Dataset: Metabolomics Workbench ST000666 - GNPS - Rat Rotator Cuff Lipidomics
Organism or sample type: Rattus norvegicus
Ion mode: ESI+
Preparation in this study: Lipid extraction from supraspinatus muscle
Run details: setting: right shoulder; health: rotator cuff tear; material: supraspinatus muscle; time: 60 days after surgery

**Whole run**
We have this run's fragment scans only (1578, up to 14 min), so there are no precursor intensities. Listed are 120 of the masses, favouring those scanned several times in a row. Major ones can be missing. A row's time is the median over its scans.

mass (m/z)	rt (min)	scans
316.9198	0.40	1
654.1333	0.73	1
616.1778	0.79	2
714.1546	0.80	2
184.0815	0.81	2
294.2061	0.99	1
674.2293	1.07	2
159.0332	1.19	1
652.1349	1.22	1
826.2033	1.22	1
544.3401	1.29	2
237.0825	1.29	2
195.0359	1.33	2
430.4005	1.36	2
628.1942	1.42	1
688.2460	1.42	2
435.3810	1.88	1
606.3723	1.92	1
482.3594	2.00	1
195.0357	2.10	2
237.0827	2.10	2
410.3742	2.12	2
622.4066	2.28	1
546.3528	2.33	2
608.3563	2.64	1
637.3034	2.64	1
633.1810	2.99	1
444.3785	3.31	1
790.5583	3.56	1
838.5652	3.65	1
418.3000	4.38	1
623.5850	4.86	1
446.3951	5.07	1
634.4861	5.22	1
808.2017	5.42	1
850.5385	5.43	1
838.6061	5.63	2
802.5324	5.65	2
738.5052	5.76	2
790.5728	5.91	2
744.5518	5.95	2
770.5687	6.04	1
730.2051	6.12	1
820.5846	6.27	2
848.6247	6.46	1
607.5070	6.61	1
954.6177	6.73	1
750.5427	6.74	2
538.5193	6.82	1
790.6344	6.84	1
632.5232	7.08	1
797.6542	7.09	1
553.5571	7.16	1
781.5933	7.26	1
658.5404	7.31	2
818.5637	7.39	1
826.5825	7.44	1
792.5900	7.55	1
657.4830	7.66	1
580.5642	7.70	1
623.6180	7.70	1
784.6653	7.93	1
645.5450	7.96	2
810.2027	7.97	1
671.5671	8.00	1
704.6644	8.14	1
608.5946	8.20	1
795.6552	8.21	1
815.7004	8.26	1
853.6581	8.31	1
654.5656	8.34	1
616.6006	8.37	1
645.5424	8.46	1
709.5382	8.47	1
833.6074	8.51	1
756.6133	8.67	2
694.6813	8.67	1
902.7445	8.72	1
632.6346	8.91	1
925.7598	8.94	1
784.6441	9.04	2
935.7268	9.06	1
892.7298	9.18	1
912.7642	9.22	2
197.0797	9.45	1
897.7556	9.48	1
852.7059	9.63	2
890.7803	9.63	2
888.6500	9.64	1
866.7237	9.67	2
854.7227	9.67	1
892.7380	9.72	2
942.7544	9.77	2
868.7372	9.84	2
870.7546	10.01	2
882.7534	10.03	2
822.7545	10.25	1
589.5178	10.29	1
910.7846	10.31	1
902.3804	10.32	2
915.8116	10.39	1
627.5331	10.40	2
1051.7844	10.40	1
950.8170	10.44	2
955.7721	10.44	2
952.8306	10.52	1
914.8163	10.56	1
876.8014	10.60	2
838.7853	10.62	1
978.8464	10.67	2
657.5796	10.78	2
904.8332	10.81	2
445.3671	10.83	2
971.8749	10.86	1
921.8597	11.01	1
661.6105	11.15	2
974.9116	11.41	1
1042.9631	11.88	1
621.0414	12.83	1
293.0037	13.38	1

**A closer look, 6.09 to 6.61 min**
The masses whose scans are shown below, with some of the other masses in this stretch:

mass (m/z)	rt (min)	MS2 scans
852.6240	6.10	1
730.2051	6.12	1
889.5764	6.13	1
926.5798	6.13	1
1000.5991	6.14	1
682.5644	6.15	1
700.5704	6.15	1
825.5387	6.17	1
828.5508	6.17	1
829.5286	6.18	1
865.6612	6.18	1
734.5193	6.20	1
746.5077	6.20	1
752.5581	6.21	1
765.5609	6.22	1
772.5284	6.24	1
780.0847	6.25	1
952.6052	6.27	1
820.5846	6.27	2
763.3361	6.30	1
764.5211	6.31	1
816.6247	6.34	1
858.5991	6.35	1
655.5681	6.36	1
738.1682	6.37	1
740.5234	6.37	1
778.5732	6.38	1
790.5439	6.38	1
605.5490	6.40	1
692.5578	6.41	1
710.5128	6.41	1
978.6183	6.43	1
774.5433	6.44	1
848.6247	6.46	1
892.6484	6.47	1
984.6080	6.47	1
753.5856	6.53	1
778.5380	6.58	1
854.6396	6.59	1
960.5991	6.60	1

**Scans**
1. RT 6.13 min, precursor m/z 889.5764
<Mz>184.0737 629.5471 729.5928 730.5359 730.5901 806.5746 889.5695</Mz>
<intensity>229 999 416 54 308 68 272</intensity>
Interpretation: Composition C47H86O13P+; not identified further.

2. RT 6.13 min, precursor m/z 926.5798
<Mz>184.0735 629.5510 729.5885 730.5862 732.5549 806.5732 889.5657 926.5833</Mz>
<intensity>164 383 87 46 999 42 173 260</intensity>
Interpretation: Ion formula probably C49H85NO13P+. A better scan would help confirm this. Confidence 0.67.
Peaks: 184.0735 C5H15NO4P+; 629.5510 C41H73O4+; 729.5885 C42H81O9+ (C7H4NO4P lost); 730.5862 C41H80NO9+ (C8H5O4P lost); 806.5732 C46H81NO8P+ (C3H4O5 lost); 926.5833 precursor

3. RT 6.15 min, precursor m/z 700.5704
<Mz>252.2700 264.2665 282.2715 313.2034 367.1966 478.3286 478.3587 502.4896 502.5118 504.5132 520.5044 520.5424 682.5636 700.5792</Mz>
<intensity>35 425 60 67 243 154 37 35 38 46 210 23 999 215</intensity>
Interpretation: Composition C40H78NO8+; not identified further. A better scan would help confirm this.

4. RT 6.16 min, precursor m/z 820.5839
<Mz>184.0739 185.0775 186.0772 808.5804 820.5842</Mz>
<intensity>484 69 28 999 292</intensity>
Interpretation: Ion formula probably C47H83NO8P+.

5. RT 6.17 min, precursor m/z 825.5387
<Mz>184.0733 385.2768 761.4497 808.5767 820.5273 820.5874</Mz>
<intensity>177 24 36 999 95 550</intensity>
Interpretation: Ion formula probably C47H79NaO8P+. Another ion of the same compound would help confirm this. Much of the strong signal is not assigned to this ion.

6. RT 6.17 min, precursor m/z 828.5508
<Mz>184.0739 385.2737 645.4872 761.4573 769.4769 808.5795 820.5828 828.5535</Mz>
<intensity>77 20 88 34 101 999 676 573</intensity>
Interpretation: Ion formula probably C46H80NNaO8P+. Much of the strong signal is not assigned to this ion.

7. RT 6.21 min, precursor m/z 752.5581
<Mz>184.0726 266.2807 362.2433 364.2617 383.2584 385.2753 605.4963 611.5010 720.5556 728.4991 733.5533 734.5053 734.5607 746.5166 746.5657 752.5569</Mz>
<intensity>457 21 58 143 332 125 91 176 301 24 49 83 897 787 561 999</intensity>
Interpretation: Ion formula probably C43H79NO7P+. Much of the strong signal is not assigned to this ion.

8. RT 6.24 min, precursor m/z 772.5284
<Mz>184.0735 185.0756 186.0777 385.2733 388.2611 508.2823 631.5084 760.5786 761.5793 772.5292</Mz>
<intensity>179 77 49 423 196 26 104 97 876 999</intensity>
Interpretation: Composition C45H75NO7P+; not identified further.

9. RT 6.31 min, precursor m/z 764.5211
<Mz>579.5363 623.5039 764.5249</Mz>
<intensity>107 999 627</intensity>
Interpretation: Composition C43H75NO8P+; not identified further. Confidence 0.98.
Peaks: 579.5363 C37H71O4+ (C6H4NO4P lost); 623.5039 C41H67O4+ (C2H8NO4P lost); 764.5249 precursor

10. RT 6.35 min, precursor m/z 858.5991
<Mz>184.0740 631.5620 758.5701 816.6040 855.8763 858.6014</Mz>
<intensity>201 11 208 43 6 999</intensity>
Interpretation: phosphatidylcholine; PC 42:8; C50H84NO8P; [M+H]+.
Peaks: 184.0740 C5H15NO4P+; 816.6040 C49H85O7P+•; 858.6014 precursor

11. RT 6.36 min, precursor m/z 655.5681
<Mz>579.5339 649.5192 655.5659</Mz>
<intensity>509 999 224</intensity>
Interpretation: Likely inorganic or metal-containing ion. A better scan would help confirm this. Confidence 0.65.

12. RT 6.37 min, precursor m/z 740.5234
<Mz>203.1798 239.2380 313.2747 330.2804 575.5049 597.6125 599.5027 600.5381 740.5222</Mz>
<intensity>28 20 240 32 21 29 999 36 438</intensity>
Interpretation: PE 36:4, C41H74NO8P, [M+H]+; phosphatidylethanolamine by its class-specific fragments.
Peaks: 313.2747 C19H37O3+; 599.5027 C39H67O4+ (C2H8NO4P lost); 740.5222 precursor

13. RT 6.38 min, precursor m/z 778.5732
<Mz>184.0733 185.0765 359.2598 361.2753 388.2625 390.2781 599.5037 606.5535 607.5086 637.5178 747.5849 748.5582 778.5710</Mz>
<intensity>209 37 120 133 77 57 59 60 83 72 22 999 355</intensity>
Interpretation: Ion formula probably C45H81NO7P+. A better scan would help confirm this.

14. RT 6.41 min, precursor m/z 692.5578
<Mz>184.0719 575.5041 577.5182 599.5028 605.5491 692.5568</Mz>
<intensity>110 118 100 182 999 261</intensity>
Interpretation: Likely inorganic or metal-containing ion. Confidence 0.65.

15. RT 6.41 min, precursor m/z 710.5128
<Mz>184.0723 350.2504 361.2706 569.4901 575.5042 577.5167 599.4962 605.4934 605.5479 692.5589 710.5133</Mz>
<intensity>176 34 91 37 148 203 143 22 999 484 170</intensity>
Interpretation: Ion formula probably C40H73NO7P+. Confidence 0.89. Class: Glycerophospholipids. A better scan would help confirm this.
Peaks: 575.5042 C37H67O4+ (C3H6NO3P lost); 577.5167 C37H69O4+ (C3H4NO3P lost); 605.5479 C39H73O4+ (CNO3P lost); 710.5133 precursor

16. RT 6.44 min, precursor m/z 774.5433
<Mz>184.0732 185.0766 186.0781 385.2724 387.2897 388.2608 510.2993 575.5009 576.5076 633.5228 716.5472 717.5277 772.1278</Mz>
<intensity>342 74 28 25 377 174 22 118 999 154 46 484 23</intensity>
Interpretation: Ion formula probably C45H77NO7P+.

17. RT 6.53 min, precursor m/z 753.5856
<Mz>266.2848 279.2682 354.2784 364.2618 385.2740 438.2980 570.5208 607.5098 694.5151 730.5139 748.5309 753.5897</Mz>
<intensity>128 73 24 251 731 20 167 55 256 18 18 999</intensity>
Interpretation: A weak lead: SM 36:1;O2, C41H83N2O6P, [M+Na]+. Confidence 0.65.
Peaks: 266.2848 C18H36N+; 279.2682 C19H35O+; 570.5208 C36H69NNaO2+ (C5H14NO4P lost); 694.5151 C38H74NNaO6P+ (C3H9N lost); 753.5897 precursor

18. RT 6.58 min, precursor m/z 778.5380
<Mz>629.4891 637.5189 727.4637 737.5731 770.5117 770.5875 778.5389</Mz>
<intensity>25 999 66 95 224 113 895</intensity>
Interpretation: [M+H]+ of PE 39:6, C44H76NO8P (rule-based lipid annotation).
Peaks: 637.5189 C42H69O4+ (C2H8NO4P lost); 778.5389 precursor

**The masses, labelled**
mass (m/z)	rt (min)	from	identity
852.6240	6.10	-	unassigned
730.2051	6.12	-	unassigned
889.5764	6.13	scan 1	probably C47H86O13P+
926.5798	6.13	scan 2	tentatively C49H85NO13P+
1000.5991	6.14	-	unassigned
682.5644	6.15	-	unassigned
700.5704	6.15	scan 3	probably C40H78NO8+
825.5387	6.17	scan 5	tentatively C47H79NaO8P+ (the spectrum may be mixed)
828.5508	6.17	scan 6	tentatively C46H80NNaO8P+ (the spectrum may be mixed)
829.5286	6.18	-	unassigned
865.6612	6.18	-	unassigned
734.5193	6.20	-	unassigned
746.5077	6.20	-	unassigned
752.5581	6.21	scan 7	tentatively C43H79NO7P+ (the spectrum may be mixed)
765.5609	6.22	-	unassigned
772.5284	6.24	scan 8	probably C45H75NO7P+
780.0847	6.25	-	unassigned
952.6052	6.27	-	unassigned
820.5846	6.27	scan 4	tentatively C47H83NO8P+
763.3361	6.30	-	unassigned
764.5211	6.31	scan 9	C43H75NO8P+
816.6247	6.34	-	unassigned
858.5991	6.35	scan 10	PC 42:8, C50H84NO8P [M+H]+
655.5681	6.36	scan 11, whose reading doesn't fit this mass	unassigned
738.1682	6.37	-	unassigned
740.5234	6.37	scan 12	PE 36:4, C41H74NO8P [M+H]+
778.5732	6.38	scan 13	tentatively C45H81NO7P+
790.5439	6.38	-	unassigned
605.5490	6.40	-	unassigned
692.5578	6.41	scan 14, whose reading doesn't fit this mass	unassigned
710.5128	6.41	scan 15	tentatively C40H73NO7P+
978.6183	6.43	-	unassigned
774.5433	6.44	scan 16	tentatively C45H77NO7P+
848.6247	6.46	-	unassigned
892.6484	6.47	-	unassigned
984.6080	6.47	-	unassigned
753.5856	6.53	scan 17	tentatively SM 36:1;O2, C41H83N2O6P [M+Na]+
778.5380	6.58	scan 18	PE 39:6, C44H76NO8P [M+H]+
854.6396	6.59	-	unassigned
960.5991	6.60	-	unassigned